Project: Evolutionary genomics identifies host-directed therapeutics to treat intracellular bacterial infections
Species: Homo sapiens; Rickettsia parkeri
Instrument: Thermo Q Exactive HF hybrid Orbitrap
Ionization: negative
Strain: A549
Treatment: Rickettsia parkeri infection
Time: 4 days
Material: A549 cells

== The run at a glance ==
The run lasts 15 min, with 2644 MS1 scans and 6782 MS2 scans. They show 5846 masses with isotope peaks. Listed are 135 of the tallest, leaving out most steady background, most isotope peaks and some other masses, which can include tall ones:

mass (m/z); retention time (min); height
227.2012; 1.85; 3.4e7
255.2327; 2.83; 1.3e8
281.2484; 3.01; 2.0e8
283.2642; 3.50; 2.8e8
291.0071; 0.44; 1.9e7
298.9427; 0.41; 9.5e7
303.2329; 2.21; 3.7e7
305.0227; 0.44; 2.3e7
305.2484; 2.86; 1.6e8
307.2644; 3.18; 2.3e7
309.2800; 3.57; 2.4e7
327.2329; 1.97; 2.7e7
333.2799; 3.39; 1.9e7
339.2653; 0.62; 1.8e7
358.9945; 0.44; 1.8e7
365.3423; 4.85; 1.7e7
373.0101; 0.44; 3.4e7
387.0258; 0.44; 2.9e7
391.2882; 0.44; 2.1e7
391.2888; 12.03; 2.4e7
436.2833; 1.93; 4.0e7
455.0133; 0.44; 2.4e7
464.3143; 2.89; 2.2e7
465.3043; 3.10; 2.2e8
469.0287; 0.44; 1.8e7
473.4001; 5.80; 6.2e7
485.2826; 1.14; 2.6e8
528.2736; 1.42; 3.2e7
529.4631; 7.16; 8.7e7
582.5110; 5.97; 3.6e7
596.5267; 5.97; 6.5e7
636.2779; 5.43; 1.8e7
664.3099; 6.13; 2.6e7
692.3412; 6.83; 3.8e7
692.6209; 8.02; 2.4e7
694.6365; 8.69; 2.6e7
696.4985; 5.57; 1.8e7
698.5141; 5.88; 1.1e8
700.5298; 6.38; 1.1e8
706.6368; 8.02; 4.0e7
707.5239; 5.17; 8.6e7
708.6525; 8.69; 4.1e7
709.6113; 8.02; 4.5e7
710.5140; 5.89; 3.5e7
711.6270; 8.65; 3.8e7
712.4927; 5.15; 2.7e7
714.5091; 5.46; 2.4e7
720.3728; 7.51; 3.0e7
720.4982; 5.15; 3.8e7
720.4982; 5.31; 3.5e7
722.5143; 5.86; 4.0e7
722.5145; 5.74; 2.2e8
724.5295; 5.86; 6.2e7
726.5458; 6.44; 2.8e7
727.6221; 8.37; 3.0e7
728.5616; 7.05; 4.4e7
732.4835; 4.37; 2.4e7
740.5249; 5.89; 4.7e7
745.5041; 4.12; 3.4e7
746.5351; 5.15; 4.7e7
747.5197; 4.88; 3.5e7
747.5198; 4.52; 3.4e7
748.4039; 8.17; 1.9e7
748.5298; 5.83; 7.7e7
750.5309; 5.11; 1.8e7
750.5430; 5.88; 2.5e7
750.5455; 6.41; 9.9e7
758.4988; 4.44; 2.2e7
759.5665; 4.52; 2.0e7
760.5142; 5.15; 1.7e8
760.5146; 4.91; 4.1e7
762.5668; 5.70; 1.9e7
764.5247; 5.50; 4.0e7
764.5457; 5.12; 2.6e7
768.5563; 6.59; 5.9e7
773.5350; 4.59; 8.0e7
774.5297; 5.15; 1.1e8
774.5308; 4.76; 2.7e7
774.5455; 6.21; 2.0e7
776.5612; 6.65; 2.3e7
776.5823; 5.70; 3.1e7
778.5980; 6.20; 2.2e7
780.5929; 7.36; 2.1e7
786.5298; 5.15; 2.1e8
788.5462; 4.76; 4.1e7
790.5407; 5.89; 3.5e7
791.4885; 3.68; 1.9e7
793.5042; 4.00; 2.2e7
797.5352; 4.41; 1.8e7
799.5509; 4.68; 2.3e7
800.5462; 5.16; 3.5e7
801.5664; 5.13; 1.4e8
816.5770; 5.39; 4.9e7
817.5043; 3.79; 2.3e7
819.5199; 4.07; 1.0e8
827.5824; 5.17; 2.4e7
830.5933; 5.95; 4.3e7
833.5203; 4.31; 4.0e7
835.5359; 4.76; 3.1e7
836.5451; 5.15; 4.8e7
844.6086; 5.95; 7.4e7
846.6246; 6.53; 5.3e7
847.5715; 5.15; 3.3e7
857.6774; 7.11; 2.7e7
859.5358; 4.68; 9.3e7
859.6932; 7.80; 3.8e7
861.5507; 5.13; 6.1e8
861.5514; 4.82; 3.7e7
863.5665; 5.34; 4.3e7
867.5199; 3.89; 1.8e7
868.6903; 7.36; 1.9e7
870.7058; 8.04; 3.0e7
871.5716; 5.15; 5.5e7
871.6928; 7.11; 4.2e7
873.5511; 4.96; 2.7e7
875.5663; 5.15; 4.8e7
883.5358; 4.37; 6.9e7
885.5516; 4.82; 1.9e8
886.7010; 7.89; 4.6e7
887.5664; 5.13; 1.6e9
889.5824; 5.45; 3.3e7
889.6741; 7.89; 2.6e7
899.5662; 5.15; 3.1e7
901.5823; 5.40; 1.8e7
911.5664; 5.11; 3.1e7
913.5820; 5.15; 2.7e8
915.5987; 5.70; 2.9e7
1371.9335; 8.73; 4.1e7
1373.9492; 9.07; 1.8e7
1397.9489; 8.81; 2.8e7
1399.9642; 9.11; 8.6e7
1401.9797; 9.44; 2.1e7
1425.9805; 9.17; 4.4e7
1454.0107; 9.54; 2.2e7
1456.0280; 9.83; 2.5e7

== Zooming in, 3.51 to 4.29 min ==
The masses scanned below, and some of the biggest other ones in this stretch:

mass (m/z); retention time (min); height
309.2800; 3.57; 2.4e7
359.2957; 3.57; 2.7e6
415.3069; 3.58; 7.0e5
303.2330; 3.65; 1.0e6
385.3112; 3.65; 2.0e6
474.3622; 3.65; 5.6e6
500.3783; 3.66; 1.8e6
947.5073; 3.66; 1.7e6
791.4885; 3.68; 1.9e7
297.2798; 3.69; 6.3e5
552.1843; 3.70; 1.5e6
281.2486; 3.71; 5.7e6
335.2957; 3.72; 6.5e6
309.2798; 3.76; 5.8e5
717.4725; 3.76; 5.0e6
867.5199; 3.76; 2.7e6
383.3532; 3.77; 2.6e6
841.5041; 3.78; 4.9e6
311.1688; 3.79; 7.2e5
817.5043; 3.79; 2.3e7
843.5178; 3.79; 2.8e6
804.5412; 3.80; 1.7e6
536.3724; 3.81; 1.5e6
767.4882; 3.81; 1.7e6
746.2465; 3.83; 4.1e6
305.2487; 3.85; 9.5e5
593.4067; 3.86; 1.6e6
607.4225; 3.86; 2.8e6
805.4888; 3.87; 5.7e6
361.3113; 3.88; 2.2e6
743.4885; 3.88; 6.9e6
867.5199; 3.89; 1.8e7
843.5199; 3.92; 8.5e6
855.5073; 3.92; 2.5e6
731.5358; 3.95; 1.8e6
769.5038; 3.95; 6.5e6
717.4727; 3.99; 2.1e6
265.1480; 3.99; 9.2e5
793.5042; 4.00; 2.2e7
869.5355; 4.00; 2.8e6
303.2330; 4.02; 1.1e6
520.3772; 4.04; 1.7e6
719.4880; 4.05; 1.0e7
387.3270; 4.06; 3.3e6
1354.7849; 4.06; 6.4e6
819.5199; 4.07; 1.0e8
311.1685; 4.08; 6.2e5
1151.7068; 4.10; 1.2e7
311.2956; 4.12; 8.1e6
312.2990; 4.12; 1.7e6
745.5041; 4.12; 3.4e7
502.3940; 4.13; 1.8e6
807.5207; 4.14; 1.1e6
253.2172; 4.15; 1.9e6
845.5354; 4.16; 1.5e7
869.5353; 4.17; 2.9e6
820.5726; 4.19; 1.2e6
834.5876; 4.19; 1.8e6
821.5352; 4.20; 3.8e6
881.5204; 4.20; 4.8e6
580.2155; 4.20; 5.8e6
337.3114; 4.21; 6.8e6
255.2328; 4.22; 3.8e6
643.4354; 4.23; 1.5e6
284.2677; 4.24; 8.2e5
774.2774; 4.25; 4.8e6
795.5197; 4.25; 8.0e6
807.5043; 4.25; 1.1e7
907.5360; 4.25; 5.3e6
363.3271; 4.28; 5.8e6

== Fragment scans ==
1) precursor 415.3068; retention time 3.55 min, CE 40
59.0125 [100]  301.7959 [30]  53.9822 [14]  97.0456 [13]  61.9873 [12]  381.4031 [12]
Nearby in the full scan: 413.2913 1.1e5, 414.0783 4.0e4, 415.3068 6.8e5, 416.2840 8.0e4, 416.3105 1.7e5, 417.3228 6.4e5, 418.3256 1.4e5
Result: Ion formula probably C23H43O6-. This scan alone may not settle the call.

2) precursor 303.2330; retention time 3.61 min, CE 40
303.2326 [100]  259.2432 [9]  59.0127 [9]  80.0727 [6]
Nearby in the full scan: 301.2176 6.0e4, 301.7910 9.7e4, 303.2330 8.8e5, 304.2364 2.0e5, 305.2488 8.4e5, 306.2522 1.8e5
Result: Likely formula C20H32O2 ([M-H]-, ion C20H31O2-).

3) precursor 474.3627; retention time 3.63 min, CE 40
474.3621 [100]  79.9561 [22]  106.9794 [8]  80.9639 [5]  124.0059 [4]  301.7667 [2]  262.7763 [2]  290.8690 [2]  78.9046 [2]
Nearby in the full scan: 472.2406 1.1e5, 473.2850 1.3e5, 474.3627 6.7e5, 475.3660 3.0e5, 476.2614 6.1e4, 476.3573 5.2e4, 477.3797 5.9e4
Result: Ion formula probably C26H52NO4S-.

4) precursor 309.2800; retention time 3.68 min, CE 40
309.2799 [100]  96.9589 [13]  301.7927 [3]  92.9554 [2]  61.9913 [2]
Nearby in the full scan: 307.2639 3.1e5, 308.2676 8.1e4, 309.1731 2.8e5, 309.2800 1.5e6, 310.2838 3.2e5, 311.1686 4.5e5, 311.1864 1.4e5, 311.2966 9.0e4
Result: Ion formula probably C20H37O2-. This scan alone may not settle the call.

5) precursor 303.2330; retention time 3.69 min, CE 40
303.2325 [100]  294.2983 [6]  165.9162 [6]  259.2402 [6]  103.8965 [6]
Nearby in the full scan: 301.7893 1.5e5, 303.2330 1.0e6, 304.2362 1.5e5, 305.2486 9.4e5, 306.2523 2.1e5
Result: The ion is C20H31O2-. This scan alone may not settle the call.

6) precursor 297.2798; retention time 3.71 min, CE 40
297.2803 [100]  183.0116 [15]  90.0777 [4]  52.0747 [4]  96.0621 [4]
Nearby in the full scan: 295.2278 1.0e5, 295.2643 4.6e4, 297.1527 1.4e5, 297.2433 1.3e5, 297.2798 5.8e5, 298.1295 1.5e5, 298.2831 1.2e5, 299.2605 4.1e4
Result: Ion formula probably C19H37O2-.

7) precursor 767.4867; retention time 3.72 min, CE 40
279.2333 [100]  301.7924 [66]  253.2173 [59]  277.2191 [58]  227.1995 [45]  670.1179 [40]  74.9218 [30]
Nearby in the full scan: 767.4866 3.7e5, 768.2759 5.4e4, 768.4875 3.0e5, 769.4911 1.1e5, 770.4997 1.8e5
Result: Likely formula C42H73O10P ([M-H]-, ion C42H72O10P-).

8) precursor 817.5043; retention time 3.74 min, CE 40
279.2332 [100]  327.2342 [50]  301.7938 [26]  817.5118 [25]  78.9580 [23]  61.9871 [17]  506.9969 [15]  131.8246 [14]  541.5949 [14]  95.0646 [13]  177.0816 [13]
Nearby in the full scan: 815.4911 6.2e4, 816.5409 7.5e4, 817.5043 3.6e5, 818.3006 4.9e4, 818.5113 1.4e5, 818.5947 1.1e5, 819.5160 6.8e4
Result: The ion is C46H74O10P-. This scan alone may not settle the call.

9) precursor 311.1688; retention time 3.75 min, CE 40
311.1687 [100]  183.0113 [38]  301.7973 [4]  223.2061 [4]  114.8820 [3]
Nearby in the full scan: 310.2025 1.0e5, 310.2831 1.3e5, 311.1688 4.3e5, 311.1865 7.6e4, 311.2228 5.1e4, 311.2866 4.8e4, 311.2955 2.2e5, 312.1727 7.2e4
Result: Ion formula probably C17H27O3S-.
Peak formulas, by exact mass: 183.0113: C8H7O3S- (loss of C9H20) | 223.2061: C15H27O- (loss of C2O2S) | 311.1687: precursor
Structure candidates for C17H28O3S [M-H]-, most likely first: 4-undecan-3-ylbenzenesulfonic acid, CCCCCCCCC(CC)c1ccc(S(=O)(=O)O)cc1 0.06 | C11-LAS, CCCCCCC(CCCC)c1ccc(S(=O)(=O)O)cc1 0.06 | 4-undecan-2-ylbenzenesulfonic acid, CCCCCCCCCC(C)c1ccc(S(=O)(=O)O)cc1 0.06 | 4-undecan-4-ylbenzenesulfonic acid, CCCCCCCC(CCC)c1ccc(S(=O)(=O)O)cc1 (in silico) 0.03 | 4-undecan-6-ylbenzenesulfonic acid, CCCCCC(CCCCC)c1ccc(S(=O)(=O)O)cc1 0.03 | none of these 0.76

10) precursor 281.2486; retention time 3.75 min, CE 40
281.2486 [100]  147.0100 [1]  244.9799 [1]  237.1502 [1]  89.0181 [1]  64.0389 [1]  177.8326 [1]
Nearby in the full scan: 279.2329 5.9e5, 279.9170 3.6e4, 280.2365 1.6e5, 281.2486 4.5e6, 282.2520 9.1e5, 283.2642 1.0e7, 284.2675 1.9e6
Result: Ion formula probably C18H33O2-. This scan alone may not settle the call.

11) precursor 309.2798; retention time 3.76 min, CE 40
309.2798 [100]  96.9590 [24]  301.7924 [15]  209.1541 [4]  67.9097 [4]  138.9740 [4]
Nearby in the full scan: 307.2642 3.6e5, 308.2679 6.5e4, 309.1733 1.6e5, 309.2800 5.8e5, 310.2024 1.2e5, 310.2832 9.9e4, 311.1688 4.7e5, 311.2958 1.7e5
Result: Ion formula probably C20H37O2-.

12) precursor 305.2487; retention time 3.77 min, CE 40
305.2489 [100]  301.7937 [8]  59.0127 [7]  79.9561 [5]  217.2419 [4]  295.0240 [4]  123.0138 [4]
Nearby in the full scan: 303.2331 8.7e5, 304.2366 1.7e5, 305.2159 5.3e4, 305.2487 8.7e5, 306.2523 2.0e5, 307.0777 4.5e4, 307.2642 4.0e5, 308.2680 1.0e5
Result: Ion formula probably C20H33O2-. This scan alone may not settle the call.

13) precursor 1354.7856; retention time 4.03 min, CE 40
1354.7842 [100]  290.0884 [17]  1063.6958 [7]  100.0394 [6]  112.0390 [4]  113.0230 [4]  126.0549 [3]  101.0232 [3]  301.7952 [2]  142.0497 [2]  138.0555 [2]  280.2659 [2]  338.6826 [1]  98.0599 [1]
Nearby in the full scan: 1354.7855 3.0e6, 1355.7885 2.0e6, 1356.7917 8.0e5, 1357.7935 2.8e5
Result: [M-H]- of C65H117N3O26; a weak lead is GM2 d20:1/14:0, CCCCCCCCCCCCCCCC=CC(O)C(COC1OC(CO)C(OC2OC(CO)C(OC3OC(CO)C(O)C(O)C3NC(C)=O)C(OC3(C(=O)O)CC(O)C(NC(C)=O)C(C(O)C(O)CO)O3)C2O)C(O)C1O)NC(=O)CCCCCCCCCCCCC or something close to it.
Peak formulas, by exact mass: 100.0394: C4H6NO2- | 113.0230: C3H3N3O2-• | 126.0549: C6H8NO2- | 138.0555: C7H8NO2- | 290.0884: C11H16NO8- | 1354.7842: precursor

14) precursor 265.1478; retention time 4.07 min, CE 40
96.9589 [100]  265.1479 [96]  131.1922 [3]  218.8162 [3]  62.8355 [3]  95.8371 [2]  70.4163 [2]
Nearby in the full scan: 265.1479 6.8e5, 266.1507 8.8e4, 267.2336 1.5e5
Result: The ion is C12H25O4S-. This scan alone may not settle the call.

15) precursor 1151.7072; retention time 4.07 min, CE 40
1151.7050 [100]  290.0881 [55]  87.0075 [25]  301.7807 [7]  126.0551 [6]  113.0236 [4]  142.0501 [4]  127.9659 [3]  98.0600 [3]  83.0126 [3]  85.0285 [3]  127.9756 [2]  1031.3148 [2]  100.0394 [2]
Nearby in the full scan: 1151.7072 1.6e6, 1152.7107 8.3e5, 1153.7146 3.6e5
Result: Likely formula C57H104N2O21 ([M-H]-, ion C57H103N2O21-).
Peak formulas, by exact mass: 85.0285: C4H5O2- | 98.0600: C5H8NO- | 100.0394: C4H6NO2- | 113.0236: C5H5O3- | 126.0551: C6H8NO2- | 142.0501: C6H8NO3- | 290.0881: C11H16NO8- | 1151.7050: precursor

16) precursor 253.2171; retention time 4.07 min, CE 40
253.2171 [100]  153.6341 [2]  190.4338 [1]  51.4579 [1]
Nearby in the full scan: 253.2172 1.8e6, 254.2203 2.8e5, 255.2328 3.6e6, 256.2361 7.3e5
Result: Ion formula probably C16H29O2-. This scan alone may not settle the call.

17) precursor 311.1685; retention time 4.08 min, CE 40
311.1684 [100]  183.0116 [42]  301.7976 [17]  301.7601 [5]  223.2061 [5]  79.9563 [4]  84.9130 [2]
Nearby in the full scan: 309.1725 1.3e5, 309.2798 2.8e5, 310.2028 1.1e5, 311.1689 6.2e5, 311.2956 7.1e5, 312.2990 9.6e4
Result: Likely formula C17H28O3S ([M-H]-, ion C17H27O3S-). This scan alone may not settle the call. The spectrum may be mixed.
Peak formulas, by exact mass: 183.0116: C8H7O3S- (loss of C9H20) | 223.2061: C15H27O- (loss of C2O2S) | 311.1684: precursor
Structure candidates for C17H28O3S [M-H]-, most likely first: 4-undecan-3-ylbenzenesulfonic acid, CCCCCCCCC(CC)c1ccc(S(=O)(=O)O)cc1 0.12 | 4-undecan-6-ylbenzenesulfonic acid, CCCCCC(CCCCC)c1ccc(S(=O)(=O)O)cc1 0.10 | C11-LAS, CCCCCCC(CCCC)c1ccc(S(=O)(=O)O)cc1 0.06 | 4-undecan-2-ylbenzenesulfonic acid, CCCCCCCCCC(C)c1ccc(S(=O)(=O)O)cc1 0.06 | none of these 0.66

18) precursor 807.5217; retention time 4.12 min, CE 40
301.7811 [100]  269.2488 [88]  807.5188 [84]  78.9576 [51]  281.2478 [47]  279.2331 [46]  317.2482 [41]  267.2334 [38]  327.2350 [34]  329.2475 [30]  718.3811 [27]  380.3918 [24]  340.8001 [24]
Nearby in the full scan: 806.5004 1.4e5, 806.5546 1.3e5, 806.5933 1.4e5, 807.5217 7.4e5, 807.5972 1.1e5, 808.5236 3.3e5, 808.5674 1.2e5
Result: Ion formula probably C45H76O10P-.
Peak formulas, by exact mass: 267.2334: C17H31O2- | 269.2488: C17H33O2- | 279.2331: C18H31O2- | 281.2478: C18H33O2- | 317.2482: C21H33O2- | 329.2475: C22H33O2- | 807.5188: precursor

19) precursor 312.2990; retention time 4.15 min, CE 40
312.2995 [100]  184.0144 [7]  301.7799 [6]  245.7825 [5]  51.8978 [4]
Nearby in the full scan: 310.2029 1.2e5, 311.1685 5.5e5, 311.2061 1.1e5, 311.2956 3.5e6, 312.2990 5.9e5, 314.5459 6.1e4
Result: Ion formula probably C20H39O2-. The selected precursor is its M+1 isotope peak.

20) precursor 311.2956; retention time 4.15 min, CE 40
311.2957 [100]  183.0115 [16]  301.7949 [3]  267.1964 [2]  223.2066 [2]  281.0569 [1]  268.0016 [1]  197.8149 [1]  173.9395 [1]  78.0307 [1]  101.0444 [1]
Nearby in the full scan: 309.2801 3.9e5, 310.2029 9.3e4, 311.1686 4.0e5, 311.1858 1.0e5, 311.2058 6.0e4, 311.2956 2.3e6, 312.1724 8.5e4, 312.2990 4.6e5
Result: Ion formula probably C20H39O2-. This scan alone may not settle the call.

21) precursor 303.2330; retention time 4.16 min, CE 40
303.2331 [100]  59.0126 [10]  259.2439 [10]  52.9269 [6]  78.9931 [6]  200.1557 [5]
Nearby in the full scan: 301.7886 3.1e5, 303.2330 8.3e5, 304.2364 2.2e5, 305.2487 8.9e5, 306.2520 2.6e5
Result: Ion formula probably C20H31O2-. Possibly formed in the source.

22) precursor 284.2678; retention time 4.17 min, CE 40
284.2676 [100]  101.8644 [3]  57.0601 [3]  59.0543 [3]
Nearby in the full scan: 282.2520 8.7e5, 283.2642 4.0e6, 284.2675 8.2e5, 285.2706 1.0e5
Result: Ion formula probably C18H35O2-. The selected precursor is its M+1 isotope peak.

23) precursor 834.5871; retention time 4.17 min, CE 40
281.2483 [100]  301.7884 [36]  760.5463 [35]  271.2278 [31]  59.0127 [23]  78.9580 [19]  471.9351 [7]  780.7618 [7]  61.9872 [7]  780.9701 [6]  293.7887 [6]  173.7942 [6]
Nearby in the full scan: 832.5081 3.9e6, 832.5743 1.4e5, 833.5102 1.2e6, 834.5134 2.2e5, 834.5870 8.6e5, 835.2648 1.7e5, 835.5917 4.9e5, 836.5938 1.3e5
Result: A weak lead: PC 34:1;O, C42H82NO9P, [M+CH3COO]-. This scan alone may not settle the call.
Peak formulas, by exact mass: 78.9580: O3P- | 271.2278: C16H31O3- | 281.2483: C18H33O2-

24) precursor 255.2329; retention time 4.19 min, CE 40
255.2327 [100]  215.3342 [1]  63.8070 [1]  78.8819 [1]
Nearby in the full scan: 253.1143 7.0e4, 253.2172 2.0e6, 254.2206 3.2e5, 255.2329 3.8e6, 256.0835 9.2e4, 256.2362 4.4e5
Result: Ion formula probably C16H31O2-. This scan alone may not settle the call.

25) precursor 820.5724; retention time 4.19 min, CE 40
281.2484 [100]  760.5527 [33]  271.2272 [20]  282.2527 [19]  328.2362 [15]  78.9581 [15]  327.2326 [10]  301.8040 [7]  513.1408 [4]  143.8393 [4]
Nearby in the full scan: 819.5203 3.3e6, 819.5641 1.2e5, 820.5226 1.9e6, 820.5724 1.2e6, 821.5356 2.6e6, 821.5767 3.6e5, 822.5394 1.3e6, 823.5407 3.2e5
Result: Comes out with scan 23, and together they fit one molecule, C42H82NO9P, as [M+CH3COO]- there and [M+HCOO]- here. A weak lead: PC 34:1;O, C42H82NO9P, [M+HCOO]-. The spectrum may be mixed.
Peak formulas, by exact mass: 78.9581: O3P- | 271.2272: C16H31O3- | 281.2484: C18H33O2- | 327.2326: C22H31O2-

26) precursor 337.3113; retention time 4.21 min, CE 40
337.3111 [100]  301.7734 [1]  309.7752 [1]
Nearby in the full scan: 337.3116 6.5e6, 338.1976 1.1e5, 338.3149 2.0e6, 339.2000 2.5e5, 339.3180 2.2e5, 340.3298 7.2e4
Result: Ion formula probably C22H41O2-. This scan alone may not settle the call.

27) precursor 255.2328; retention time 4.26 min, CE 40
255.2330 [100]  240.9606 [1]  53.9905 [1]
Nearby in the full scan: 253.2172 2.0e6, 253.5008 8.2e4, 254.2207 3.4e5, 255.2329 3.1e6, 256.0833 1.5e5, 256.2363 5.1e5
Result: Ion formula probably C16H31O2-. This scan alone may not settle the call.

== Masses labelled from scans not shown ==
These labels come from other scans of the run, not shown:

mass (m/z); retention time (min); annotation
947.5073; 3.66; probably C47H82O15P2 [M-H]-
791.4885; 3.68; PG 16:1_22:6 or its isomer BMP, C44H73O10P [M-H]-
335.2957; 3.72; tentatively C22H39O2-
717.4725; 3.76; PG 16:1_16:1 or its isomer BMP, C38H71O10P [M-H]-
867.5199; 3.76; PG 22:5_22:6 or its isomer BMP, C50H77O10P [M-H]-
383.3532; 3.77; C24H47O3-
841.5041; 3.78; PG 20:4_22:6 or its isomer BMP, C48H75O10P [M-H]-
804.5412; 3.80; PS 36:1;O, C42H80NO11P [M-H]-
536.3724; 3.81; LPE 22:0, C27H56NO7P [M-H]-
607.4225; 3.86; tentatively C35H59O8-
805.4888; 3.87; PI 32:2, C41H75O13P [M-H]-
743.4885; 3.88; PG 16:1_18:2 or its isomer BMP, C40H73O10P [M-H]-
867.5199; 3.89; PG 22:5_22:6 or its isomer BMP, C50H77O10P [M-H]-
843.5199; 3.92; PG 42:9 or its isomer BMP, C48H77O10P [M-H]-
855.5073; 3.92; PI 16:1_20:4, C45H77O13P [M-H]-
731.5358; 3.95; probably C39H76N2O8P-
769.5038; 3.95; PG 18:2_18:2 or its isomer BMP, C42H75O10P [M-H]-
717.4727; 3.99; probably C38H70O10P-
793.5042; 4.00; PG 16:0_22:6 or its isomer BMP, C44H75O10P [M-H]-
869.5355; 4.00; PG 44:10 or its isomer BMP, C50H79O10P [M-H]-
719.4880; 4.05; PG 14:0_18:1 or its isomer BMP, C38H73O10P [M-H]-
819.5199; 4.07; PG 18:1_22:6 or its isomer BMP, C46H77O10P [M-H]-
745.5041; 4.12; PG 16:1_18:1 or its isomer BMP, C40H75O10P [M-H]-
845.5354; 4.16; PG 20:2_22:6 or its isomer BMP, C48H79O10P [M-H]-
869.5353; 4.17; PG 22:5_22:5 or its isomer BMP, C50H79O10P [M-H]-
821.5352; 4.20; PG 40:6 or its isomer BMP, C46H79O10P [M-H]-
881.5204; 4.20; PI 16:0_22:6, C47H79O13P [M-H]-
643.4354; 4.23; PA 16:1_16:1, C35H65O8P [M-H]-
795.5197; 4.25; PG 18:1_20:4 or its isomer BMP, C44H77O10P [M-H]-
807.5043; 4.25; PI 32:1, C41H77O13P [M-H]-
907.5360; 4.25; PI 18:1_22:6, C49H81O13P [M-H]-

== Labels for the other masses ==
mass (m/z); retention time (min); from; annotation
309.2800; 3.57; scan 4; tentatively C20H37O2-
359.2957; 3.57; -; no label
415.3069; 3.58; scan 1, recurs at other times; tentatively C23H43O6- (perhaps background, or a peak's tail)
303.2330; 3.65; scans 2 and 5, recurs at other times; probably C20H32O2 [M-H]- (perhaps background, or a peak's tail)
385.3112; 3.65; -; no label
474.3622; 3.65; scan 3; tentatively C26H52NO4S-
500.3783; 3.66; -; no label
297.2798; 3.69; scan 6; tentatively C19H37O2-
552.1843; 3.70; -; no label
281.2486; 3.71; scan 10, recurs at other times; tentatively C18H33O2- (perhaps background, or a peak's tail)
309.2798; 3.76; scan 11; tentatively C20H37O2-
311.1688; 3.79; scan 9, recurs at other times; tentatively C17H27O3S- (perhaps background, or a peak's tail)
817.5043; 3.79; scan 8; probably C46H74O10P-
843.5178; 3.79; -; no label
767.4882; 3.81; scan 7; probably C42H73O10P [M-H]-
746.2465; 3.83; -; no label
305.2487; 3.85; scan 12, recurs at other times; tentatively C20H33O2- (perhaps background, or a peak's tail)
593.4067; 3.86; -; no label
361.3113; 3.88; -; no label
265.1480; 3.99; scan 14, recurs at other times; probably C12H25O4S- (perhaps background, or a peak's tail)
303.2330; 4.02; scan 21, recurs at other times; tentatively C20H31O2- (perhaps background, or a peak's tail)
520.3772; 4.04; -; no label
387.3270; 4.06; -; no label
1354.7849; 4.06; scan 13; tentatively GM2 d20:1/14:0 or an isomer, C65H117N3O26 [M-H]-
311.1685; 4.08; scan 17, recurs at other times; probably C17H28O3S [M-H]- (the spectrum may be mixed) (perhaps background, or a peak's tail)
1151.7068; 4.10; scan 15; probably C57H104N2O21 [M-H]-
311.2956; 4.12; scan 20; tentatively C20H39O2-
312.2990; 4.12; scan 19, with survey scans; probably an isotope peak of 311.2956
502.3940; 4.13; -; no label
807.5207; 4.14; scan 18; tentatively C45H76O10P-
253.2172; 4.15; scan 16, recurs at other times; tentatively C16H29O2- (perhaps background, or a peak's tail)
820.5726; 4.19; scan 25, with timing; probably [M+HCOO]- of the molecule that gives 834.5876 (tentatively PC 34:1;O)
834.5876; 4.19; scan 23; tentatively PC 34:1;O, C42H82NO9P [M+CH3COO]-
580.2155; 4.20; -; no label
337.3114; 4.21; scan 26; tentatively C22H41O2-
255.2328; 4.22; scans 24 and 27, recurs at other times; tentatively C16H31O2- (perhaps background, or a peak's tail)
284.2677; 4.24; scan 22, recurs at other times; perhaps an isotope peak of C18H35O2- (perhaps background, or a peak's tail)
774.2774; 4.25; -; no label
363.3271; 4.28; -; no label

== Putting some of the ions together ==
- At 4.19 min, 2 masses probably come from one molecule, tentatively PC 34:1;O (C42H82NO9P): 834.5876 [M+CH3COO]- and 820.5726 [M+HCOO]-.